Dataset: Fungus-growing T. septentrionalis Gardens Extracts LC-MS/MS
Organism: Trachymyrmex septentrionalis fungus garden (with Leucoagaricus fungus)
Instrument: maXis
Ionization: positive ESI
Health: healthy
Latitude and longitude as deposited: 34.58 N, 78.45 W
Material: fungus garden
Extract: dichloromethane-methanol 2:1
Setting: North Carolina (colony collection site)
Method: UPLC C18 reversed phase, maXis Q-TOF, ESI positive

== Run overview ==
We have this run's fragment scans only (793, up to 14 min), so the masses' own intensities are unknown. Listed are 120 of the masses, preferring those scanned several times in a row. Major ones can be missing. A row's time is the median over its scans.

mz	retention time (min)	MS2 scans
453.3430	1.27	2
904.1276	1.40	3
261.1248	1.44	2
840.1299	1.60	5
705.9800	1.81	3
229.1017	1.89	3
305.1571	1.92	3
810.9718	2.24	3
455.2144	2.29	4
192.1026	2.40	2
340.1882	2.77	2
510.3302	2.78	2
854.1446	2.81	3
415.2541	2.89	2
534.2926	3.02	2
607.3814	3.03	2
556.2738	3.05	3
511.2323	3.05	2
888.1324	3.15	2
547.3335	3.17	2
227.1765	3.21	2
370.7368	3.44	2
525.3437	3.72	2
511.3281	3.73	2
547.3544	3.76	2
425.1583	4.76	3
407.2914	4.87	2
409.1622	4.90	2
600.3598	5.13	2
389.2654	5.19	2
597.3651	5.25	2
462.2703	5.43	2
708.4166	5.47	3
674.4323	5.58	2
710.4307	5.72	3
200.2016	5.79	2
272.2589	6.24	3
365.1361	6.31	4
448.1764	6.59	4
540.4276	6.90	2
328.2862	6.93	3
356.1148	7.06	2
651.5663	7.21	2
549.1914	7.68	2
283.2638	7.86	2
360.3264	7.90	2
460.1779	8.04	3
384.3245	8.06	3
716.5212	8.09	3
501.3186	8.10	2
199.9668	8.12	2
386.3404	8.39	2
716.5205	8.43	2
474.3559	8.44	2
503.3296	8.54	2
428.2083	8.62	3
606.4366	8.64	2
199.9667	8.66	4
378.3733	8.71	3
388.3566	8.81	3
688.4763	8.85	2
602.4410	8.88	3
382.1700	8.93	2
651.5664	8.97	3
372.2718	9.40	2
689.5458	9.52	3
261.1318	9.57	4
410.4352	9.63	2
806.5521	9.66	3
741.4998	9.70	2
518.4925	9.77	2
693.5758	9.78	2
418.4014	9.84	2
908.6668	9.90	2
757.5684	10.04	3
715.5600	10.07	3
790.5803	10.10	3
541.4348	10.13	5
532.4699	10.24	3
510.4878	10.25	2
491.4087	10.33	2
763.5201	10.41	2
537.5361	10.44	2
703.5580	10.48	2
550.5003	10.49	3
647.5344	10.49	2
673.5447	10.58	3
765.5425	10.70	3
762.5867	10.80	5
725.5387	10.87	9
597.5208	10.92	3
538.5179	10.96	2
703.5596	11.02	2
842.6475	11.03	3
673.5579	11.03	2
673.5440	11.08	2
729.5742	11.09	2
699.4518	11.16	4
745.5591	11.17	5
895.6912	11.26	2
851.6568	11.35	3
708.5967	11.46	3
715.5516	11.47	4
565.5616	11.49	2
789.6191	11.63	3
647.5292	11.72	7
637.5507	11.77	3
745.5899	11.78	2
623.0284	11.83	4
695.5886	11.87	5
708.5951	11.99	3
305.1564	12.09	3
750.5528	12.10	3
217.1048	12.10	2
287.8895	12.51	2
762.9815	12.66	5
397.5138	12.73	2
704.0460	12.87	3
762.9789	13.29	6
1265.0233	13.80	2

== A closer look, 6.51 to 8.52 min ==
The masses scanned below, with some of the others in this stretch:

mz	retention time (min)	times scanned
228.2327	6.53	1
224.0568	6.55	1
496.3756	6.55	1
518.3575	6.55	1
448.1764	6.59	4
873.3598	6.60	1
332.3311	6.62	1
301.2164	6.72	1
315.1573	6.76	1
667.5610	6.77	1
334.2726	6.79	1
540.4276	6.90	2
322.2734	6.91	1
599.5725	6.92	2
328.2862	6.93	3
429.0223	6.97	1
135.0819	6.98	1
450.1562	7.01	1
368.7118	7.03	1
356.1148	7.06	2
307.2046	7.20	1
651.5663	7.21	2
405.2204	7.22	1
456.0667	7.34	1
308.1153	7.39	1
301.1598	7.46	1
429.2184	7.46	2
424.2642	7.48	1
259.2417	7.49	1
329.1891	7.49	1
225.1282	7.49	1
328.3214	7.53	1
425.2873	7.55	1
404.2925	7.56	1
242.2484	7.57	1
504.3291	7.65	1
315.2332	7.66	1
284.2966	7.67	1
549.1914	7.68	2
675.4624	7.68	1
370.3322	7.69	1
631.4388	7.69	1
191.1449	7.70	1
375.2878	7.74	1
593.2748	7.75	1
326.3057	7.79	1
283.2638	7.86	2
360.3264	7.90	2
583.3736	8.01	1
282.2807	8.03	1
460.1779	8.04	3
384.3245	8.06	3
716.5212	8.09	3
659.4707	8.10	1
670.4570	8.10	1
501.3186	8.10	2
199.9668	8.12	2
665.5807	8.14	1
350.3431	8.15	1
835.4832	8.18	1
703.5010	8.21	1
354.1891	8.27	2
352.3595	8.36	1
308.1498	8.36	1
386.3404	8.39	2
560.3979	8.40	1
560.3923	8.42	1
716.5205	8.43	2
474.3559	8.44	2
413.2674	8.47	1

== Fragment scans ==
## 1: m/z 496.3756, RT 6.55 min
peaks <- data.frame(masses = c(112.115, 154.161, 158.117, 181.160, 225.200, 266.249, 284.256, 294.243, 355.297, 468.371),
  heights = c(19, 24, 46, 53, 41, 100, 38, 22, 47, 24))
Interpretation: Ion C27H50N3O5+, likely [M+H]+ of C27H49N3O5; structure open. (p = 0.86). Likely class: Peptidomimetics. This scan alone may not settle the call.
Fragment ions: 294.243 C18H32NO2+; 266.249 C17H32NO+; 181.160 C12H21O+; 158.117 C8H16NO2+

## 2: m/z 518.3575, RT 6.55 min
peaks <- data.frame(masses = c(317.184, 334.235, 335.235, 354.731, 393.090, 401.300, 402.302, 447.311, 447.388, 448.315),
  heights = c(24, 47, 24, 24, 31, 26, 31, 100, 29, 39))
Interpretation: Appears at about the same time as scan 1, and together they fit one molecule, C27H49N3O5, as [M+H]+ there and [M+Na]+ here. That would make the ion C27H49N3NaO5+.
Fragment ions: 402.302 C25H40NO3+; 317.184 C16H26N2NaO3+

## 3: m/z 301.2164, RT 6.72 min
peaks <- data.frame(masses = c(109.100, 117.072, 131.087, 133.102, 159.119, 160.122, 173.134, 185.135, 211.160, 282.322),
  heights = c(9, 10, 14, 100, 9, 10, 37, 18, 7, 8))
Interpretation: Composition C20H29O2+; not identified further. (p = 1.00). Likely class: Prenol lipids.
Fragment ions: 173.134 C13H17+; 133.102 C10H13+

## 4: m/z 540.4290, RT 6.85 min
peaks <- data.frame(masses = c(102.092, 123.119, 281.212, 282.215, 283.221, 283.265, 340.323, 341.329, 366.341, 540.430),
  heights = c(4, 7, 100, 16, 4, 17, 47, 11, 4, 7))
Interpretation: Best ion formula, uncertain: C31H58NO6+. This scan alone may not settle the call. (p = 0.66).
Fragment ions: 540.430 precursor; 340.323 C21H42NO2+; 283.265 C18H35O2+; 281.212 C17H29O3+

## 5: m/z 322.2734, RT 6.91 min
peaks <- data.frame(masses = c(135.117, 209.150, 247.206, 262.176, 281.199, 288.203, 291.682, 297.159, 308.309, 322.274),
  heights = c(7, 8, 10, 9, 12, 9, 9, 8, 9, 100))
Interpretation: Composition C20H36NO2+; not identified further.

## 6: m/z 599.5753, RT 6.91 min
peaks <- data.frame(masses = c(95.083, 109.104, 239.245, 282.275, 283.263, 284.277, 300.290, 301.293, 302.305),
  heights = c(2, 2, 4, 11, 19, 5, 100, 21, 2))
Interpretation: Composition C36H75N2O4+; not identified further. (p = 1.00).
Fragment ions: 300.290 C18H38NO2+; 283.263 C18H35O2+

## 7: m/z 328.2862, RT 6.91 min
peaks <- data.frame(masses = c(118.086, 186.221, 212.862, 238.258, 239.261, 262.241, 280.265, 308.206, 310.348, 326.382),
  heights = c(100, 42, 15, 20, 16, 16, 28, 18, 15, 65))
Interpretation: Composition C19H38NO3+; not identified further. This scan alone may not settle the call. Some main peaks are unassigned, so the spectrum may be mixed.

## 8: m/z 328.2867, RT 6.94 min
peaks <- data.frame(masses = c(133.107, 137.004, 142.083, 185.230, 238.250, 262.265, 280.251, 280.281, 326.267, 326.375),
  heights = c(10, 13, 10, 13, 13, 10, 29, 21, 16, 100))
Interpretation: Best ion formula, uncertain: C19H38NO3+. This scan alone may not settle the call. Some main peaks are unassigned, so the spectrum may be mixed.

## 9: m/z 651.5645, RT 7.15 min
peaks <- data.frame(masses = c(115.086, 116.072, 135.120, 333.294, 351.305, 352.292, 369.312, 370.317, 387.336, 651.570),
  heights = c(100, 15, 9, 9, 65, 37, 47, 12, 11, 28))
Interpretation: Ion C39H75N2O5+, likely [M+H]+ of C39H74N2O5; structure open. (p = 0.91). Likely class: Carboxylic acids and derivatives.
Possible structures for C39H74N2O5 [M+H]+ (probability): 0.09 CCCCCCCCC=CCCCCCCCC(=O)OC(CCCCCCCCCCCCC)CC(=O)NC(CCCN)C(=O)O (in silico); 0.07 CCCCCCCCC=CCCCCCCCC(=O)OC(CCCCCCCC)CCCCCCC(=O)NC(CCCN)C(=O)O; 0.84 none of these
Fragment ions: 651.570 precursor; 369.312 C21H41N2O3+; 351.305 C26H39+; 116.072 C5H10NO2+; 115.086 C5H11N2O+

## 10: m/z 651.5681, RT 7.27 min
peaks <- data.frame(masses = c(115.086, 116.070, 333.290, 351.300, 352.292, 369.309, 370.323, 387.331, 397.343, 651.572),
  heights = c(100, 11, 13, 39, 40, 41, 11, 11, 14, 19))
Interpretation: Ion C39H75N2O5+, likely [M+H]+ of C39H74N2O5; structure open. (p = 0.88). Likely class: Carboxylic acids and derivatives. This scan alone may not settle the call.
Possible structures for C39H74N2O5 [M+H]+ (probability): 0.07 CCCCCCCCC=CCCCCCCCC(=O)OC(CCCCCCCCCCCCC)CC(=O)NC(CCCN)C(=O)O (in silico); 0.06 CCCCCCCCC=CCCCCCCCC(=O)OC(CCCCCCCC)CCCCCCC(=O)NC(CCCN)C(=O)O; 0.87 none of these
Fragment ions: 651.572 precursor; 397.343 C23H45N2O3+; 369.309 C21H41N2O3+; 351.300 C21H39N2O2+; 333.290 C21H37N2O+; 116.070 C5H10NO2+; 115.086 C5H11N2O+

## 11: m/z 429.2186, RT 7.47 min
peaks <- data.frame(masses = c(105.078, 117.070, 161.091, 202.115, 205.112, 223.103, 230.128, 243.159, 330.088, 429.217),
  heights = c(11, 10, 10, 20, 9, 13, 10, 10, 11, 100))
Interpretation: Best ion formula, uncertain: C30H30NaO+. This ion alone may not settle the call.

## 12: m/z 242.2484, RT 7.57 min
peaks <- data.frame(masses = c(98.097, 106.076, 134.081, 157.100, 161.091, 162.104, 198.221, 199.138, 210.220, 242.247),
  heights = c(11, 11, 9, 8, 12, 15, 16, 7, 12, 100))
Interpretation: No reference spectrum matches. No confident formula. Small ions: 98.097 C6H12N+.

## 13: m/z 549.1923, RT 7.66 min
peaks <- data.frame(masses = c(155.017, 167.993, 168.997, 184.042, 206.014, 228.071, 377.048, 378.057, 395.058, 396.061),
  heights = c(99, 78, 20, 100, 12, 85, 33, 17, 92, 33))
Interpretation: Ion C27H37N2O4S3+, likely [M+H]+ of C27H36N2O4S3; structure open. (p = 0.77).
Fragment ions: 395.058 C17H19N2O3S3+; 377.048 C17H17N2O2S3+; 228.071 C10H14NO3S+; 206.014 C9H6N2O2S+•; 184.042 C8H10NO2S+; 167.993 C7H6NS2+; 155.017 C7H7O2S+

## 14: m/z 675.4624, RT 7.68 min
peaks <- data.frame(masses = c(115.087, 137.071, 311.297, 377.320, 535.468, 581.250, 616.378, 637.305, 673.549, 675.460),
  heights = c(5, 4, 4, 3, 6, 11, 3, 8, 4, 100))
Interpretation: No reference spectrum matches. No confident formula. Small ions: 115.087 C5H11N2O+.

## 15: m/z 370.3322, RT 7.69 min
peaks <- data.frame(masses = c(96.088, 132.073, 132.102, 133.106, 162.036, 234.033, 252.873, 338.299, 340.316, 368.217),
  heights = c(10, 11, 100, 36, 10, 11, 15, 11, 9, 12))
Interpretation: Composition C22H44NO3+; not identified further.

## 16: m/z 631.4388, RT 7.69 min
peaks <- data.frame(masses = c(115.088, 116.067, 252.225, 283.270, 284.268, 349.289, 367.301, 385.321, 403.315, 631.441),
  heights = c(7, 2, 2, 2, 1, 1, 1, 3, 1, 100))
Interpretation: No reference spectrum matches. No confident formula. Small ions: 115.088 C5H11N2O+.

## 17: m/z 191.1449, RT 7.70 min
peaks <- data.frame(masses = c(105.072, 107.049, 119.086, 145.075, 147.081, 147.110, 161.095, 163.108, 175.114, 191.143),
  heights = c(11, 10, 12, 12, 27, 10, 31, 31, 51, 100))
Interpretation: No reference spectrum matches. No confident formula. Small ions: 119.086 C9H11+.

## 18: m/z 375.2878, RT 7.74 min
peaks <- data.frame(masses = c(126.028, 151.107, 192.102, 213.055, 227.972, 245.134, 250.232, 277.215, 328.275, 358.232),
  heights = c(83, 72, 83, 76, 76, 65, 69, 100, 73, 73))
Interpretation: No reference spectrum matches. No confident formula. Small ions: 151.107 C5H15N2O3+.

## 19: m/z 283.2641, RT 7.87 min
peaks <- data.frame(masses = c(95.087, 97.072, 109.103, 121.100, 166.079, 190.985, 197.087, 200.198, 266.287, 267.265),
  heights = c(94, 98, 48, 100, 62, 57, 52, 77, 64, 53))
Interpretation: Ion C18H35O2+, likely [M+H]+ of C18H34O2; structure open. Some main peaks are unassigned, so the spectrum may be mixed.

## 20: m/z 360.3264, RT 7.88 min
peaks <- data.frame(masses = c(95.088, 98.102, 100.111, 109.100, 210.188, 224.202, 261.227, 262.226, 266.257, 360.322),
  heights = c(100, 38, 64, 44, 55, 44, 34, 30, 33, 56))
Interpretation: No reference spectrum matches. No confident formula. Small ions: 100.111 C6H14N+.

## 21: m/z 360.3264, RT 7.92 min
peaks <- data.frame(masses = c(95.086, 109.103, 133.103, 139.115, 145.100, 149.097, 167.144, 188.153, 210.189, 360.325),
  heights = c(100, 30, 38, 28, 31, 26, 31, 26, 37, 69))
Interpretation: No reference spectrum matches. No confident formula. Small ions: 149.097 C10H13O+, 109.103 C8H13+, 95.086 C7H11+.

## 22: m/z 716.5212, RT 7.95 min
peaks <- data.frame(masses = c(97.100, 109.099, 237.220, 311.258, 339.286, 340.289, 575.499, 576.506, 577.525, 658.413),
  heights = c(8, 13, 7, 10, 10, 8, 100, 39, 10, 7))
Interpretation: PE 34:2, C39H74NO8P, [M+H]+; phosphatidylethanolamine by its class-specific fragments.
Fragment ions: 311.258 C19H35O3+; 237.220 C16H29O+; 97.100 C7H13+

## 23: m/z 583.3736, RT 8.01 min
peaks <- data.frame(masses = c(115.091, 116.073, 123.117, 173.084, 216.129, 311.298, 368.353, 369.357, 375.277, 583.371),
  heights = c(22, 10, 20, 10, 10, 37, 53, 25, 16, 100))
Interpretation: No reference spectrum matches. No confident formula. Small ions: 123.117 C9H15+.

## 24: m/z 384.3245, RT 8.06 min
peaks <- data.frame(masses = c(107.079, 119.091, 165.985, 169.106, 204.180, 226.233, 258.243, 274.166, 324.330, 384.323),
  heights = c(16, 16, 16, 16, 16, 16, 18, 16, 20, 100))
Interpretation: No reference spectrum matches. No confident formula.

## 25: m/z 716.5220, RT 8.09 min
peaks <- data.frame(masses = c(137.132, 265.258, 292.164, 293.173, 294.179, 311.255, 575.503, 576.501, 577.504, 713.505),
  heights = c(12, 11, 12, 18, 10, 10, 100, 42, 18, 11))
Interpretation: phosphatidylethanolamine; PE 34:2; C39H74NO8P; [M+H]+.
Fragment ions: 576.501 C36H66NO4+; 575.503 C37H67O4+; 293.173 C17H25O4+; 137.132 C10H17+

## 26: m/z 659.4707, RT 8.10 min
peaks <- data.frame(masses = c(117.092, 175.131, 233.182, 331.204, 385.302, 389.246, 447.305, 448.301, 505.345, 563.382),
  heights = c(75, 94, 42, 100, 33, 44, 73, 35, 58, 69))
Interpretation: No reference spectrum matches. No confident formula. Small ions: 117.092 C6H13O2+.

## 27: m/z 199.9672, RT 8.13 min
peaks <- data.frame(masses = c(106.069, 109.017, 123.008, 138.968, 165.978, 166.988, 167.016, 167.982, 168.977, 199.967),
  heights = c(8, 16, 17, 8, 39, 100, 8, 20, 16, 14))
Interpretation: Composition C7H6NS3+; not identified further. This scan alone may not settle the call. Some main peaks are unassigned, so the spectrum may be mixed.

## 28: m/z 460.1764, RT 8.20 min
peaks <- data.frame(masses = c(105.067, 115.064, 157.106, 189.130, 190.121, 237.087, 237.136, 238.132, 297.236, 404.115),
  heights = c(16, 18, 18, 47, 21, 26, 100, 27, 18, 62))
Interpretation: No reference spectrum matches. No confident formula. Losses from the precursor: C4H8 to 404.115.

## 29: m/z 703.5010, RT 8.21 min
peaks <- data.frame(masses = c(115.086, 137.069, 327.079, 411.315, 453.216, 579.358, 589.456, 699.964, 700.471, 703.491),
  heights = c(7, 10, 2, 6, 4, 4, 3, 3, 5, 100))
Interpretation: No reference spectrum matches. No confident formula. Small ions: 115.086 C5H11N2O+.

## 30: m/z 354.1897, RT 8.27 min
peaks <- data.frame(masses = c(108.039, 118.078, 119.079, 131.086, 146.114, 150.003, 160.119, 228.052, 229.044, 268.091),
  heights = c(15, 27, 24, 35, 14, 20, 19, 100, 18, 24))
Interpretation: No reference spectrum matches. Tentative formulas, best first: C18H28NO6+ 0.29. Small ions: 131.086 C10H11+.

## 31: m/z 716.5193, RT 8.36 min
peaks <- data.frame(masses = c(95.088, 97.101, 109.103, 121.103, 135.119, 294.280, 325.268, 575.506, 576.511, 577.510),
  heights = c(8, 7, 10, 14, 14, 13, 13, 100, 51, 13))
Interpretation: Lipid: PE 34:2 (C39H74NO8P, [M+H]+).
Fragment ions: 576.511 C33H71NO4P+; 575.506 C37H67O4+; 294.280 C19H36NO+; 97.101 C7H13+

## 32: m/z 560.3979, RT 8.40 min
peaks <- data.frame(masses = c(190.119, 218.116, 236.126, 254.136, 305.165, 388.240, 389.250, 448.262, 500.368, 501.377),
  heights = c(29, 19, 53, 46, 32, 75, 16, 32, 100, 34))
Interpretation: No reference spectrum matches. No confident formula.

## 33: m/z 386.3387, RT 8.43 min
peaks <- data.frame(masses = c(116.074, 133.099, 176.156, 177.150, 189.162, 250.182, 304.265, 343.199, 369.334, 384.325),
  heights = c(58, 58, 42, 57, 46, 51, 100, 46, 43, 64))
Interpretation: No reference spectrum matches. No confident formula.

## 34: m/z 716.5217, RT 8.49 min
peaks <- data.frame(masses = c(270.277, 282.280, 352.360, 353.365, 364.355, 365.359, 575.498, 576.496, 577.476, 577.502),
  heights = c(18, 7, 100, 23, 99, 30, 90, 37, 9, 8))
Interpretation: [M+H]+ of PE 34:2, C39H74NO8P (rule-based lipid annotation). Sum composition; the individual chains are not resolved.
Fragment ions: 577.476 C36H66O3P+; 364.355 C24H46NO+; 352.360 C23H46NO+; 282.280 C18H36NO+

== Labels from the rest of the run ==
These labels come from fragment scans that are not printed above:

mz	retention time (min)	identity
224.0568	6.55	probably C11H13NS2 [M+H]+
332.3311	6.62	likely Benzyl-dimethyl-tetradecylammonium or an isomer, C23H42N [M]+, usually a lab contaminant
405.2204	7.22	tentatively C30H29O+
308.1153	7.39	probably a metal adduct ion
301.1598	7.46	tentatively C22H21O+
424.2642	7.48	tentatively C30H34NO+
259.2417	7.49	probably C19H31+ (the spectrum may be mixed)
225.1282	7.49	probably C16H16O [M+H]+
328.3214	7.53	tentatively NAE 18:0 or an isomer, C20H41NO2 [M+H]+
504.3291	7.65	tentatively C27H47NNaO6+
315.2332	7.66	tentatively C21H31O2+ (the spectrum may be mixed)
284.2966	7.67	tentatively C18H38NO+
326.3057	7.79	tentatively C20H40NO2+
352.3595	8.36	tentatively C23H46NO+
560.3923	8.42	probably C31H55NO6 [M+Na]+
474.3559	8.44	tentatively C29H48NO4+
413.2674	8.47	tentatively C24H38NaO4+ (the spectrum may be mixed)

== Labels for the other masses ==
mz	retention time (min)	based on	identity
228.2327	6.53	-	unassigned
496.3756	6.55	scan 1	probably C27H49N3O5 [M+H]+
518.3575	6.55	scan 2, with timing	probably [M+Na]+ of the molecule that gives 496.3756 (C27H49N3O5)
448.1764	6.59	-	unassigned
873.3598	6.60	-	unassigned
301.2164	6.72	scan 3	C20H29O2+
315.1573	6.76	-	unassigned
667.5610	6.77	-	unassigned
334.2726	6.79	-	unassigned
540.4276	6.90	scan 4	tentatively C31H58NO6+
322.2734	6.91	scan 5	probably C20H36NO2+
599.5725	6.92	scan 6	C36H75N2O4+
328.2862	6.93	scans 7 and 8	probably C19H38NO3+ (the spectrum may be mixed)
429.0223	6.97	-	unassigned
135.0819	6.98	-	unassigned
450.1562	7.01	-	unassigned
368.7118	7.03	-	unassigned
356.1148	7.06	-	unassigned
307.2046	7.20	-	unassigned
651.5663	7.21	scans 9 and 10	probably C39H74N2O5 [M+H]+
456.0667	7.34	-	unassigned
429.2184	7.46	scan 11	tentatively C30H30NaO+
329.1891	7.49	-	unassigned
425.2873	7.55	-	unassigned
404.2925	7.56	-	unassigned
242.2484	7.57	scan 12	unassigned
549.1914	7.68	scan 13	probably C27H36N2O4S3 [M+H]+
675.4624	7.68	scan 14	unassigned
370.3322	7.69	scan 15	probably C22H44NO3+
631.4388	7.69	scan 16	unassigned
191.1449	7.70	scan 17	unassigned
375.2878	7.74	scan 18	unassigned
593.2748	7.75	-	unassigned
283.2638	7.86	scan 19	probably C18H34O2 [M+H]+ (the spectrum may be mixed)
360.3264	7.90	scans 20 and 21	unassigned
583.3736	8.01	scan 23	unassigned
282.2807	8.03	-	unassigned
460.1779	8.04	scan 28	unassigned
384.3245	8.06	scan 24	unassigned
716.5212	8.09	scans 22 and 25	PE 34:2, C39H74NO8P [M+H]+
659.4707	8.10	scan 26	unassigned
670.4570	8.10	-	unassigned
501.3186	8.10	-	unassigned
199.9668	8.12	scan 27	probably C7H6NS3+ (the spectrum may be mixed)
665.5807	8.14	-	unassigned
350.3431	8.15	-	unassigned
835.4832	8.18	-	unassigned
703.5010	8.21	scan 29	unassigned
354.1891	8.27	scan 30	unassigned
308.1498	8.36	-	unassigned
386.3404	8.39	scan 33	unassigned
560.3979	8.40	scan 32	unassigned
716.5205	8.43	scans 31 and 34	PE 34:2, C39H74NO8P [M+H]+

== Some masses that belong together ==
- At 6.55 min, 2 masses probably come from one molecule, C27H49N3O5: 496.3756 [M+H]+ and 518.3575 [M+Na]+.